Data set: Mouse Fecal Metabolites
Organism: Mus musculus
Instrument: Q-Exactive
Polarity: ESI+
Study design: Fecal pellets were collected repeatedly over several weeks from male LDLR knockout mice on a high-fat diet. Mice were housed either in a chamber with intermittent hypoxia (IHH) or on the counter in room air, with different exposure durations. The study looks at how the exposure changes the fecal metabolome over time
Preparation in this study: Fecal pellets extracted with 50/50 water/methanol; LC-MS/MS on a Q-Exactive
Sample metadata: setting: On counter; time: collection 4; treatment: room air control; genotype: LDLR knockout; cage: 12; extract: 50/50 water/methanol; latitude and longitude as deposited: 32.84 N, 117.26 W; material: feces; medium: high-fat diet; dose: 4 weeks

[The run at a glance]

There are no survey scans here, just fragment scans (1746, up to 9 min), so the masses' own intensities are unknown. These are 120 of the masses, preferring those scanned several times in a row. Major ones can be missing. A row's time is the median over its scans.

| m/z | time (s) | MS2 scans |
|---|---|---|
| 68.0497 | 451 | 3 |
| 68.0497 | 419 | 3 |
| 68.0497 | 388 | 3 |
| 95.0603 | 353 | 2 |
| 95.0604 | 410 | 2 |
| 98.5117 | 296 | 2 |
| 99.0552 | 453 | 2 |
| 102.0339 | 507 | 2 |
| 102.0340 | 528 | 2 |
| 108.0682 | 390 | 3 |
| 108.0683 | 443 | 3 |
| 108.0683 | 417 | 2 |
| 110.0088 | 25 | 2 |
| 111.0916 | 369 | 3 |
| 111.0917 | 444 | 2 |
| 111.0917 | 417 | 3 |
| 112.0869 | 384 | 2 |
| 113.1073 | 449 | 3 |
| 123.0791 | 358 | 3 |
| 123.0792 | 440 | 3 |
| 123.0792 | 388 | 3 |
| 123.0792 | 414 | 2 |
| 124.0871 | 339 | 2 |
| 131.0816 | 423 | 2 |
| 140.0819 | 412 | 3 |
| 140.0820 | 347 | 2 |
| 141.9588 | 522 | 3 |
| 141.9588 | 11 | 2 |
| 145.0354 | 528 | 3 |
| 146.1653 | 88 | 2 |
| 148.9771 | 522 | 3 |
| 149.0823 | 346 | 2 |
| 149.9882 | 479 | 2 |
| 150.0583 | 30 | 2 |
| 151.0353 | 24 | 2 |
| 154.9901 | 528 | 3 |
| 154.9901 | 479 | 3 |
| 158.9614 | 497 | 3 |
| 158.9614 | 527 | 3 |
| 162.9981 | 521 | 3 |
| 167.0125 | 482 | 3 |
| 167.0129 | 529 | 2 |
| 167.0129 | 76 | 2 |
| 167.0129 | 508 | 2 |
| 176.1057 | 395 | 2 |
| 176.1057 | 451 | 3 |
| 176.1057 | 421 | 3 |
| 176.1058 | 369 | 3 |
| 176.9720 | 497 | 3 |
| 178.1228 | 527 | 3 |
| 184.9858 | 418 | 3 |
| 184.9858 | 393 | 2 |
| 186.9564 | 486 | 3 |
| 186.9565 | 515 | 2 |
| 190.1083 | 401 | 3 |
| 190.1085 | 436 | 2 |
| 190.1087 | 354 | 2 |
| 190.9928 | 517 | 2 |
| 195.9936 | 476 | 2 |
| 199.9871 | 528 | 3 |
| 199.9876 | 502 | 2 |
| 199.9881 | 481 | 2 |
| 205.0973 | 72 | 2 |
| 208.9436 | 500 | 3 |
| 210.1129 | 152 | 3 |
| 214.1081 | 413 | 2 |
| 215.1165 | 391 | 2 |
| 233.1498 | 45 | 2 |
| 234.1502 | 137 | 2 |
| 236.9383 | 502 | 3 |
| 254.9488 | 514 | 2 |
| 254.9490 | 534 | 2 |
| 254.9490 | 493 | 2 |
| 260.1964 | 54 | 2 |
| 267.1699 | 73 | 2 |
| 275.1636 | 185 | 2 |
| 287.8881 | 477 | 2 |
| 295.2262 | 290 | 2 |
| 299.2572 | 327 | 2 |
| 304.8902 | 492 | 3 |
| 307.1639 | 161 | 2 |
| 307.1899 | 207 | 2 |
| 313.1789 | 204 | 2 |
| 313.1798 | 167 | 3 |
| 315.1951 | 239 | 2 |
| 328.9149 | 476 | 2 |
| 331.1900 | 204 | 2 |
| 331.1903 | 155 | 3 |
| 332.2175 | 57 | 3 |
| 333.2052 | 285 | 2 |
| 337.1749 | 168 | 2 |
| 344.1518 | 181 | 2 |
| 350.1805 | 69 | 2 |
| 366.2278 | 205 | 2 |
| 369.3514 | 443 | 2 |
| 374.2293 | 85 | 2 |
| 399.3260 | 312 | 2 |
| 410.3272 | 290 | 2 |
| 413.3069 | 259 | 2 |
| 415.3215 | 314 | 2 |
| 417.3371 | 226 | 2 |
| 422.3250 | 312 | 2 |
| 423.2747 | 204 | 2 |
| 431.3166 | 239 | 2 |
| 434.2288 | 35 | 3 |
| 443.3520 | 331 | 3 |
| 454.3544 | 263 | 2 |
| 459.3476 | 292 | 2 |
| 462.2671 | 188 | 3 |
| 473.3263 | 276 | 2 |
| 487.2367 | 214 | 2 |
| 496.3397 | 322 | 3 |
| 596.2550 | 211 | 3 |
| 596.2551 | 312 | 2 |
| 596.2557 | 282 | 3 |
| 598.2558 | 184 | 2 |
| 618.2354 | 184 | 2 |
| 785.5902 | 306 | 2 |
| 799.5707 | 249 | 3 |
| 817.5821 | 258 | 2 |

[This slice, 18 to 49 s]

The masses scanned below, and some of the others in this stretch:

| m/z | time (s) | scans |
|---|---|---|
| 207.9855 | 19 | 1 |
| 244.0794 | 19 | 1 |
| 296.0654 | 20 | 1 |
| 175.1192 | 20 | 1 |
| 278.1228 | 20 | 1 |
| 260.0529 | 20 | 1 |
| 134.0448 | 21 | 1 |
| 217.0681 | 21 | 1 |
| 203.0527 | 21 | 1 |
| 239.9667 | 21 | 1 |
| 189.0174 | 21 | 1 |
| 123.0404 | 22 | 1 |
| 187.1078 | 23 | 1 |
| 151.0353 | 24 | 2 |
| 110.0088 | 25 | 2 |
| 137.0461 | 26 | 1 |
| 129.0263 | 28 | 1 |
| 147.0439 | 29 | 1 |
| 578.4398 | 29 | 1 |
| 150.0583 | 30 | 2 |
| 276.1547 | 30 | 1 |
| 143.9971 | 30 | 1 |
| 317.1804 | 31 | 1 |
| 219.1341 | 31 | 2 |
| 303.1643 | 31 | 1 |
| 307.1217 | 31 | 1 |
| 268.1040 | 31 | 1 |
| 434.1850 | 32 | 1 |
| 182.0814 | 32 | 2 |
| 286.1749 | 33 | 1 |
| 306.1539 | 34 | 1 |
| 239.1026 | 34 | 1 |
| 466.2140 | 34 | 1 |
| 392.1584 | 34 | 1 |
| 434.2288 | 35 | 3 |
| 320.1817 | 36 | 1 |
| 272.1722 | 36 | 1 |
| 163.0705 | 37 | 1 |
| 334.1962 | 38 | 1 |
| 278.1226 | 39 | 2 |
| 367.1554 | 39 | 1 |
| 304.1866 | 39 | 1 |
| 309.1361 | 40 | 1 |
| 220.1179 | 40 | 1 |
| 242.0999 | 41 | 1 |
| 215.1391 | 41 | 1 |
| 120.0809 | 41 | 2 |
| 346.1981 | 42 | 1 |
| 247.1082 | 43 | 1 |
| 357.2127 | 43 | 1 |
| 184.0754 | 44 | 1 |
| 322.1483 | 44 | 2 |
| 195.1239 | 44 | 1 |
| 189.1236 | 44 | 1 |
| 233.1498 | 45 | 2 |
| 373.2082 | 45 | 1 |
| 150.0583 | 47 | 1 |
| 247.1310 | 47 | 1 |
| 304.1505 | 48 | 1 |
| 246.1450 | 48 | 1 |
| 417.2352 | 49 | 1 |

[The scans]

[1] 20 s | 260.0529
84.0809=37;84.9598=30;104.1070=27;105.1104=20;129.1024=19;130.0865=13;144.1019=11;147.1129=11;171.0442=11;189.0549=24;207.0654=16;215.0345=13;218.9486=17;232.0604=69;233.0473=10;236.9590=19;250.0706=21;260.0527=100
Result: Best ion formula, uncertain: C8H15KNO6+. Another ion of the same compound would help confirm this.

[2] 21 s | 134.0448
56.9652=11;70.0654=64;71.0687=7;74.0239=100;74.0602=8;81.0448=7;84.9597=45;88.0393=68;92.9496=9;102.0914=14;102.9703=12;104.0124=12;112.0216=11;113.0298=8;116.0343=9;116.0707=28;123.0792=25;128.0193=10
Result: Likely Aspartic acid, NC(CC(=O)O)C(=O)O (C4H7NO4, [M+H]+).

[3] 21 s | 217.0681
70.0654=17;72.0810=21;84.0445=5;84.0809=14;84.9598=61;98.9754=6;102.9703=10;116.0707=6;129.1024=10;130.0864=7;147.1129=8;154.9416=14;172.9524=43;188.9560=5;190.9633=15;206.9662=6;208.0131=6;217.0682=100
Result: Low-mass fragments fit 84.0445 C4H6NO+, 70.0654 C4H8N+. Possible markers: 70.0654 (proline immonium).

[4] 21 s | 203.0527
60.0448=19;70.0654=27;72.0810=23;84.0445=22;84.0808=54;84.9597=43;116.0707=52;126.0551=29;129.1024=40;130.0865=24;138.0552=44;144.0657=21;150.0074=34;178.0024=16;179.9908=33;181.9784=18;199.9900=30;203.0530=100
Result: Low-mass fragments fit 84.0445 C4H6NO+, 60.0448 C2H6NO+. Possible markers: 84.0445 (glutamate or glutamine fragment).

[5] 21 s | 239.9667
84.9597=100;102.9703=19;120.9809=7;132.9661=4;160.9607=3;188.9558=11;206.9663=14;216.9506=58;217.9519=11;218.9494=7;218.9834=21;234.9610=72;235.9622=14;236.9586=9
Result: Reads as inorganic or metal-containing ion. Estimated probability 0.80.

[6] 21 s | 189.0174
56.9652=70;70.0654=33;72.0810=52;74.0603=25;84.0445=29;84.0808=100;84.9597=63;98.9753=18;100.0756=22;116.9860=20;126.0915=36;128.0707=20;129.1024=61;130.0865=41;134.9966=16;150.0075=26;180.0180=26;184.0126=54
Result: Low-mass fragments fit 84.0445 C4H6NO+. Possible markers: 84.0445 (glutamate or glutamine fragment).

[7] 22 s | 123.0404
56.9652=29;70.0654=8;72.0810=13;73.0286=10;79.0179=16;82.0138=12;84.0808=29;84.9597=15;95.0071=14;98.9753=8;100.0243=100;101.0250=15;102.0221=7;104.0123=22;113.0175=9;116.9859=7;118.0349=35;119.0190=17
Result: Low-mass fragments fit 73.0286 C3H5O2+.

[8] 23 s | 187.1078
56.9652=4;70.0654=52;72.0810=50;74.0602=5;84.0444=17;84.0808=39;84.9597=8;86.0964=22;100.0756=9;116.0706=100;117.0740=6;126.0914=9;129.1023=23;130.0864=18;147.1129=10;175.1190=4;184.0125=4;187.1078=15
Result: Likely Alanyl-proline, CC(N)C(=O)N1CCCC1C(=O)O or a close isomer (C8H14N2O3, [M+H]+). Estimated probability 0.72. Class: Carboxylic acids and derivatives.
Peak formulas, by exact mass: 187.1078: precursor; 130.0864: C6H12NO2+ (C2H3NO lost); 129.1023: C6H13N2O+ (C2H2O2 lost); 126.0914: C7H12NO+ (CH3NO2 lost); 116.0706: C5H10NO2+ (C3H5NO lost); 100.0756: C5H10NO+ (C3H5NO2 lost); 86.0964: C5H12N+ (C3H3NO3 lost); 84.0808: C5H10N+ (C3H5NO3 lost); 84.0444: C4H6NO+ (C4H9NO2 lost); 74.0602: C3H8NO+ (C5H7NO2 lost); 72.0810: C4H10N+ (C4H5NO3 lost); 70.0654: C4H8N+ (C4H7NO3 lost)

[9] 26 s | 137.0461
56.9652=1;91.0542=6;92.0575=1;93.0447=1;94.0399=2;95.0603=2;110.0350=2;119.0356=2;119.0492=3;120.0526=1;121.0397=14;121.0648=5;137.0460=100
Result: Ion C5H5N4O+, likely [M+H]+ of C5H4N4O; structure open.

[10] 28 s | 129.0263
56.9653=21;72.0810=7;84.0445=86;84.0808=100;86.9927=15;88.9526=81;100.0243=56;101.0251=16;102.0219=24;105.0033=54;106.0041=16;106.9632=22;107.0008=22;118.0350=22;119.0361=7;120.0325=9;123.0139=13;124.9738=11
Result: Low-mass fragments fit 84.0445 C4H6NO+. Possible markers: 84.0445 (glutamate or glutamine fragment).

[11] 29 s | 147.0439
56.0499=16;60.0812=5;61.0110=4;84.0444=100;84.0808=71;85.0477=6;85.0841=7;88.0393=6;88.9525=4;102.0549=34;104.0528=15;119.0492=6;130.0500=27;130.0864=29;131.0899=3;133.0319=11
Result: Low-mass fragments fit 84.0808 C5H10N+, 84.0444 C4H6NO+, 56.0499 C3H6N+. Possible markers: 84.0808 (lysine or pipecolate immonium), 84.0444 (glutamate or glutamine fragment).

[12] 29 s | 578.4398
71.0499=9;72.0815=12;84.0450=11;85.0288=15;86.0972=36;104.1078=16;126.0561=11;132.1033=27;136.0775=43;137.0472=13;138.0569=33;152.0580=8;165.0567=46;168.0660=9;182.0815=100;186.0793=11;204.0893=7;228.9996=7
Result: Low-mass fragments fit 132.1033 C6H14NO2+, 126.0561 C6H8NO2+, 104.1078 C5H14NO+, 86.0972 C5H12N+, 85.0288 C4H5O2+, 84.0450 C4H6NO+, 72.0815 C4H10N+. Possible markers: 104.1078 (choline), 86.0972 (leucine or isoleucine immonium).

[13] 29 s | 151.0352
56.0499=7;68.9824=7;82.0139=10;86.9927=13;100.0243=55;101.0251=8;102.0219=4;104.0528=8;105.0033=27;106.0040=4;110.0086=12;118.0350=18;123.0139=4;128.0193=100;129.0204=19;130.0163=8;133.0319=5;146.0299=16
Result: Reads as magnesium adduct ion (MgC5H7N2O2+). A better scan would help confirm this. Estimated probability 0.77.

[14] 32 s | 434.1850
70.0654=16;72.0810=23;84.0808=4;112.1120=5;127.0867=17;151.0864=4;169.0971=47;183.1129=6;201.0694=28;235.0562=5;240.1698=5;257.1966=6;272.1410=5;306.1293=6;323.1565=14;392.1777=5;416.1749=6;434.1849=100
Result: Ion C17H32N5O4S2+, likely [M+H]+ of C17H31N5O4S2; structure open. Estimated probability 0.86. Class: Carboxylic acids and derivatives.
Peak formulas, by exact mass: 434.1849: precursor; 416.1749: C17H30N5O3S2+ (H2O lost); 392.1777: C15H30N5O3S2+ (C2H2O lost); 257.1966: C12H25N4O2+ (C5H7NO2S2 lost); 240.1698: C12H22N3O2+ (C5H10N2O2S2 lost); 183.1129: C9H15N2O2+; 169.0971: C8H13N2O2+; 151.0864: C8H11N2O+; 127.0867: C6H11N2O+; 112.1120: C7H14N+; 84.0808: C5H10N+; 72.0810: C4H10N+; 70.0654: C4H8N+

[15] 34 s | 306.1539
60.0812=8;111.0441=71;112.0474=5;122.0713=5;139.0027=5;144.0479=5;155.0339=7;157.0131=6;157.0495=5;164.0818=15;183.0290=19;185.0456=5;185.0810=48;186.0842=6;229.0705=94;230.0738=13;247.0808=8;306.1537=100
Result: Best ion formula, uncertain: C13H24NO7+. A better scan would help confirm this. Estimated probability 0.79.
Peak formulas, by exact mass: 306.1537: precursor; 247.0808: C10H15O7+ (C3H9N lost); 229.0705: C10H13O6+; 185.0810: C9H13O4+ (C4H11NO3 lost); 157.0495: C7H9O4+ (C6H15NO3 lost); 157.0131: C6H5O5+; 155.0339: C7H7O4+; 111.0441: C6H7O2+ (C7H17NO5 lost); 60.0812: C3H10N+

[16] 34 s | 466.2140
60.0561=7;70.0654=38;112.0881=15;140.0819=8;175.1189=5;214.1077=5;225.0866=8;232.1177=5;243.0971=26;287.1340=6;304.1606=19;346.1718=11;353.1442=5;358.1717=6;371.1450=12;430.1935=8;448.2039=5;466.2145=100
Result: Ion C17H32N5O10+, likely [M+H]+ of C17H31N5O10; structure open. Estimated probability 0.88. Class: Carboxylic acids and derivatives.
Peak formulas, by exact mass: 466.2145: precursor; 448.2039: C17H30N5O9+ (H2O lost); 430.1935: C17H28N5O8+ (2 H2O lost); 371.1450: C16H23N2O8+; 304.1606: C11H22N5O5+ (C6H10O5 lost); 243.0971: C10H15N2O5+; 225.0866: C10H13N2O4+; 175.1189: C6H15N4O2+; 140.0819: C6H10N3O+; 70.0654: C4H8N+
Possible structures for C17H31N5O10 [M+H]+ (probability): N=C(N)NCCCC(NCC(=O)C(O)C(O)C(O)CO)C(=O)NC(CCC(=O)O)C(=O)O (in silico), p=0.10; NC(N)=NCCCC(NCC1(O)OCC(O)C(O)C1O)C(=O)NC(CCC(=O)O)C(=O)O (in silico), p=0.07; something else, p=0.83

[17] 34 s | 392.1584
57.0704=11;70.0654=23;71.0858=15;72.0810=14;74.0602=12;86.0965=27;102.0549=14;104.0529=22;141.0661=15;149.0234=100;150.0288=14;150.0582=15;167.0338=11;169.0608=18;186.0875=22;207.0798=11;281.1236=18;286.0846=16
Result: Low-mass fragments fit 102.0549 C4H8NO2+, 86.0965 C5H12N+, 74.0602 C3H8NO+, 72.0810 C4H10N+, 71.0858 C5H11+, 70.0654 C4H8N+, 57.0704 C4H9+. Possible markers: 86.0965 (leucine or isoleucine immonium), 70.0654 (proline immonium).

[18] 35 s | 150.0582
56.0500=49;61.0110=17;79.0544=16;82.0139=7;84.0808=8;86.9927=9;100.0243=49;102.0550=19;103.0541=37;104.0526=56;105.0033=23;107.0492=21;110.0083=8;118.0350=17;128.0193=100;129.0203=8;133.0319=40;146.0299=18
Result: The ion is C5H12NO2S+. Much of the strong signal is not assigned to this ion.

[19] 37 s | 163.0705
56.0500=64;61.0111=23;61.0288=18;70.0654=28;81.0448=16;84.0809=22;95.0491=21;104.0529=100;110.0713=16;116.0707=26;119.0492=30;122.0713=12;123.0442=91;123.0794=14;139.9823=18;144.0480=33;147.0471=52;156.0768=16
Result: Low-mass fragments fit 116.0707 C5H10NO2+, 84.0809 C5H10N+, 61.0288 C2H5O2+, 56.0500 C3H6N+. Possible markers: 84.0809 (lysine or pipecolate immonium).

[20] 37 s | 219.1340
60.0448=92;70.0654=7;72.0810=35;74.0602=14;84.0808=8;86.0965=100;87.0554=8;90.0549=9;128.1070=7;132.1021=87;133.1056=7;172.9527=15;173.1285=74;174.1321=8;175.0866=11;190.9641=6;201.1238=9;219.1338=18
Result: Tentatively Serylleucine, CC(C)CC(NC(=O)C(N)CO)C(=O)O or a related isomer (C9H18N2O4, [M+H]+). Estimated probability 0.62. Class: Carboxylic acids and derivatives.
Peak formulas, by exact mass: 219.1338: precursor; 201.1238: C9H17N2O3+ (H2O lost); 173.1285: C8H17N2O2+ (CH2O2 lost); 132.1021: C6H14NO2+ (C3H5NO2 lost); 128.1070: C7H14NO+ (C2H5NO3 lost); 90.0549: C3H8NO2+ (C6H11NO2 lost); 87.0554: C3H7N2O+ (C6H12O3 lost); 86.0965: C5H12N+ (C4H7NO4 lost); 84.0808: C5H10N+ (C4H9NO4 lost); 74.0602: C3H8NO+ (C6H11NO3 lost); 72.0810: C4H10N+ (C5H9NO4 lost); 70.0654: C4H8N+ (C5H11NO4 lost); 60.0448: C2H6NO+ (C7H13NO3 lost)
Possible structures for C9H18N2O4 [M+H]+ (probability): Serylleucine, CC(C)CC(NC(=O)C(N)CO)C(=O)O, p=0.19; Ser-Ile, CCC(C)C(NC(=O)C(N)CO)C(=O)O, p=0.19; something else, p=0.62

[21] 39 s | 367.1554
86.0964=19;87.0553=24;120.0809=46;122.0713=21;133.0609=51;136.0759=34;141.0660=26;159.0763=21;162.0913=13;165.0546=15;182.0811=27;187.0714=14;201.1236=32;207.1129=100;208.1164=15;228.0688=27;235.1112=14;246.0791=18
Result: Low-mass fragments fit 120.0809 C8H10N+, 87.0553 C3H7N2O+, 86.0964 C5H12N+. Possible markers: 120.0809 (phenylalanine immonium), 86.0964 (leucine or isoleucine immonium).

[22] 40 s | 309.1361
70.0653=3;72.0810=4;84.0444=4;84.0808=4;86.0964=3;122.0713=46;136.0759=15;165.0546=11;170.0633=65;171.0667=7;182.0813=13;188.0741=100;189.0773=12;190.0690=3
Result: [M]+ of C14H21N4O2S; best candidate, uncertain: Cc1ncc(C[n+]2c(CCO)sc(CCO)c2C)c(N)n1. Estimated probability 0.55. Class: Diazines.
Peak formulas, by exact mass: 188.0741: C8H14NO2S+ (C6H7N3 lost); 170.0633: C8H12NOS+ (C6H9N3O lost); 136.0759: C8H10NO+ (C6H11N3OS lost); 122.0713: C6H8N3+ (C8H13NO2S lost); 84.0808: C5H10N+
Possible structures for C14H21N4O2S [M]+ (probability): Cc1ncc(C[n+]2c(CCO)sc(CCO)c2C)c(N)n1, p=0.55; Cc1ncc(C[n+]2c(C(C)O)sc(CCO)c2C)c(N)n1, p=0.03; something else, p=0.42

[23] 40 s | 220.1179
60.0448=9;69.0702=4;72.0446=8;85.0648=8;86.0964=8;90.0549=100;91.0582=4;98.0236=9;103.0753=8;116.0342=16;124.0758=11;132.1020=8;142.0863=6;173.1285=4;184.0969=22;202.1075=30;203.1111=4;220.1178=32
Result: C9H17NO5, seen as [M+H]+. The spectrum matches pantothenic acid, CC(C)(CO)C(O)C(=O)NCCC(=O)O (MSI level 2).
Peak formulas, by exact mass: 220.1178: precursor; 202.1075: C9H16NO4+ (H2O lost); 184.0969: C9H14NO3+ (2 H2O lost); 142.0863: C7H12NO2+ (C2H6O3 lost); 124.0758: C7H10NO+; 116.0342: C4H6NO3+ (*C(=O)NCCC(=O)O); 103.0753: C5H11O2+ (*C(O)C(C)(C)CO); 98.0236: C4H4NO2+; 90.0549: C3H8NO2+ (C6H10O3 lost); 86.0964: C5H12N+ (C4H6O5 lost); 85.0648: C5H9O+ (C4H9NO4 lost); 72.0446: C3H6NO+ (C6H12O4 lost); 69.0702: C5H9+ (C4H9NO5 lost)

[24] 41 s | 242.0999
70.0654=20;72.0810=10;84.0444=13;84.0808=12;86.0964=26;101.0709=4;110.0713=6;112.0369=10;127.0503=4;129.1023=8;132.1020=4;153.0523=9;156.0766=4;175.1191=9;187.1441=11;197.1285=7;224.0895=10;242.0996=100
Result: Comes out with scan 23, and the two masses fit one molecule, C9H17NO5, as [M+H]+ there and [M+Na]+ here. [M+Na]+ of C9H17NO5; best candidate, uncertain: pantothenic acid, CC(C)(CO)C(O)C(=O)NCCC(=O)O. Estimated probability 0.63.
Peak formulas, by exact mass: 242.0996: precursor; 224.0895: C9H15NNaO4+ (H2O lost); 153.0523: C6H10NaO3+ (C3H7NO2 lost); 132.1020: C6H14NO2+ (C3H3NaO3 lost); 112.0369: C3H7NNaO2+ (C6H10O3 lost); 86.0964: C5H12N+ (C4H5NaO5 lost); 84.0808: C5H10N+ (C4H7NaO5 lost); 84.0444: C4H6NO+ (C5H11NaO4 lost); 72.0810: C4H10N+ (C5H7NaO5 lost); 70.0654: C4H8N+ (C5H9NaO5 lost)
Possible structures for C9H17NO5 [M+Na]+ (probability): pantothenic acid, CC(C)(CO)C(O)C(=O)NCCC(=O)O, p=0.63; something else, p=0.37

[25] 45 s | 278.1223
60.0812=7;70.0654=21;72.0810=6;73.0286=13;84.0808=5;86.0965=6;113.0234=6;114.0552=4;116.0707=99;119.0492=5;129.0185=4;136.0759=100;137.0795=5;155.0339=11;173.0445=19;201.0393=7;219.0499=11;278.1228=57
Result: Best ion formula, uncertain: C11H20NO7+. Estimated probability 0.86.
Peak formulas, by exact mass: 278.1228: precursor; 219.0499: C8H11O7+ (C3H9N lost); 201.0393: C8H9O6+; 173.0445: C7H9O5+ (C4H11NO2 lost); 136.0759: C8H10NO+; 129.0185: C5H5O4+ (C6H15NO3 lost); 119.0492: C8H7O+; 116.0707: C5H10NO2+ (C6H10O5 lost); 114.0552: C5H8NO2+ (C6H12O5 lost); 113.0234: C5H5O3+ (C6H15NO4 lost); 86.0965: C5H12N+ (C6H8O7 lost); 84.0808: C5H10N+ (C6H10O7 lost); 73.0286: C3H5O2+; 72.0810: C4H10N+; 70.0654: C4H8N+; 60.0812: C3H10N+

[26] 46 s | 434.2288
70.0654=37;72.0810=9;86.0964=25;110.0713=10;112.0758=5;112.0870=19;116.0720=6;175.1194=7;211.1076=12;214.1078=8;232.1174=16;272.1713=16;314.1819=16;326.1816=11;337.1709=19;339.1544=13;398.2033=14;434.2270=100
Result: Ion C17H32N5O8+, likely [M+H]+ of C17H31N5O8; structure open. Estimated probability 0.94. Class: Carboxylic acids and derivatives.
Peak formulas, by exact mass: 434.2270: precursor; 398.2033: C17H28N5O6+ (2 H2O lost); 339.1544: C16H23N2O6+; 337.1709: C12H25N4O7+ (C5H7NO lost); 272.1713: C11H22N5O3+ (C6H10O5 lost); 211.1076: C10H15N2O3+; 175.1194: C6H15N4O2+; 116.0720: C5H10NO2+; 112.0870: C5H10N3+; 112.0758: C6H10NO+; 110.0713: C5H8N3+; 86.0964: C5H12N+; 72.0810: C4H10N+; 70.0654: C4H8N+

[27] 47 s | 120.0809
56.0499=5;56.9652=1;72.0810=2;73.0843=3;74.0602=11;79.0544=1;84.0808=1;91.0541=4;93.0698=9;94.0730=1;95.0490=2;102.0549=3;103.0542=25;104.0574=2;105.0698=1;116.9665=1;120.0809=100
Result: The ion is C8H10N+. Estimated probability 1.00.
Peak formulas, by exact mass: 120.0809: precursor; 103.0542: C8H7+ (NH3 lost); 93.0698: C7H9+ (HCN lost); 91.0541: C7H7+ (CH3N lost); 56.0499: C3H6N+ (C5H4 lost)

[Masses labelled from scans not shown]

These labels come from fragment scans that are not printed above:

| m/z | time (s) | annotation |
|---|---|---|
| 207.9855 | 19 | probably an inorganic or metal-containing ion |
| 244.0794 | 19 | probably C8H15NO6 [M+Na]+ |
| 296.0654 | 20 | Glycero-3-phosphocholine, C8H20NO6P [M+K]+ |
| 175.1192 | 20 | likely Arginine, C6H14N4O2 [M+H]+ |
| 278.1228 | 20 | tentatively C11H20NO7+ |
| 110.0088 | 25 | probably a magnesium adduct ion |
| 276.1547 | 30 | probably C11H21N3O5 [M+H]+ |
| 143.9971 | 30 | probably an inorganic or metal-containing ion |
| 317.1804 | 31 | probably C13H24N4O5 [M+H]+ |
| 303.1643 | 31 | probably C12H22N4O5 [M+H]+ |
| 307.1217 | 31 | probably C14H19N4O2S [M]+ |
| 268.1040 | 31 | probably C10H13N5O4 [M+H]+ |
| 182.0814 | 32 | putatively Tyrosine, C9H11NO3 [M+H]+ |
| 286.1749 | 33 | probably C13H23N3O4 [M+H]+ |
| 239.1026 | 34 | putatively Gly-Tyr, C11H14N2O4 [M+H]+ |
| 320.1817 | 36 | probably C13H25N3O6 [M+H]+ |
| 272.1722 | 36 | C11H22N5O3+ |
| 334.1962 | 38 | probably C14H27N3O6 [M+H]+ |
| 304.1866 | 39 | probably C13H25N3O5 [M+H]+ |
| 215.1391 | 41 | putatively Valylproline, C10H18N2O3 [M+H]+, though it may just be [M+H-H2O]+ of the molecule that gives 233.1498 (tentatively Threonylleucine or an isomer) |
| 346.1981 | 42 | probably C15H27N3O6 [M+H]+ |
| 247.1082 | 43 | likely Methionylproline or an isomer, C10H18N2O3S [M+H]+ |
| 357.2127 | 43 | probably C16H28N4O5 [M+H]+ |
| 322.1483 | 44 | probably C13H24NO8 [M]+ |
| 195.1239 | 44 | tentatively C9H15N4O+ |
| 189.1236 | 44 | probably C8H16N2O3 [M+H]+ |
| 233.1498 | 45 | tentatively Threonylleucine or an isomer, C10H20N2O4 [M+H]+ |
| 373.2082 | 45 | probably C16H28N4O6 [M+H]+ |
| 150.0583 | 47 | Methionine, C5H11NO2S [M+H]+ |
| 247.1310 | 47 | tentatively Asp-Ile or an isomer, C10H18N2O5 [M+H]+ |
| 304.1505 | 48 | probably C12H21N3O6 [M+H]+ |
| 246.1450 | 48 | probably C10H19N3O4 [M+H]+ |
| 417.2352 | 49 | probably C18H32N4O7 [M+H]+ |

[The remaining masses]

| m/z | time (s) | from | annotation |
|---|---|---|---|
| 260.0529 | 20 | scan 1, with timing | probably [M+K]+ of the molecule that gives 244.0794 (C8H15NO6) |
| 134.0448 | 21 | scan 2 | likely Aspartic acid, C4H7NO4 [M+H]+ |
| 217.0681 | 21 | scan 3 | not assigned |
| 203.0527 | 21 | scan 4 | not assigned |
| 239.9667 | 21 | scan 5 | probably an inorganic or metal-containing ion |
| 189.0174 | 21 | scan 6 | not assigned |
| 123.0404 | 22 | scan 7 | not assigned |
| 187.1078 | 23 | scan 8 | likely Alanyl-proline or an isomer, C8H14N2O3 [M+H]+ |
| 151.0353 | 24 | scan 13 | probably a magnesium adduct ion |
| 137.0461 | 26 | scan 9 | probably C5H4N4O [M+H]+ |
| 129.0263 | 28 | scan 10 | not assigned |
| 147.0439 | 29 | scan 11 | not assigned |
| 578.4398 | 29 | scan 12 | not assigned |
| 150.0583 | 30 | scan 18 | probably C5H12NO2S+ (the spectrum may be mixed) |
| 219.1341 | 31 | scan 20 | tentatively Serylleucine or an isomer, C9H18N2O4 [M+H]+ |
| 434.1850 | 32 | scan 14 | probably C17H31N5O4S2 [M+H]+ |
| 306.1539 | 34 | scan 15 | tentatively C13H24NO7+ |
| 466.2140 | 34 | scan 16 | probably C17H31N5O10 [M+H]+ |
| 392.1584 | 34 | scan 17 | not assigned |
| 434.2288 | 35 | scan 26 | probably C17H31N5O8 [M+H]+ |
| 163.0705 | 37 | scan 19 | not assigned |
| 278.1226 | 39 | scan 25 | tentatively C11H20NO7+ |
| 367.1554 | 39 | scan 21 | not assigned |
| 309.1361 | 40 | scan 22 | tentatively Cc1ncc(C[n+]2c(CCO)sc(CCO)c2C)c(N)n1, C14H21N4O2S [M]+ |
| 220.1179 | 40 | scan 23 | putatively pantothenic acid, C9H17NO5 [M+H]+ |
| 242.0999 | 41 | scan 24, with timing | probably [M+Na]+ of the molecule that gives 220.1179 (putatively pantothenic acid) |
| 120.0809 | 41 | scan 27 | C8H10N+ |
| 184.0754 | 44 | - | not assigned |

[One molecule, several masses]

- At 19 s, 2 masses probably come from one molecule, C8H15NO6: 244.0794 [M+Na]+ and 260.0529 [M+K]+.
- At 40 s, 2 masses probably come from one molecule, putatively pantothenic acid (C9H17NO5): 220.1179 [M+H]+ and 242.0999 [M+Na]+.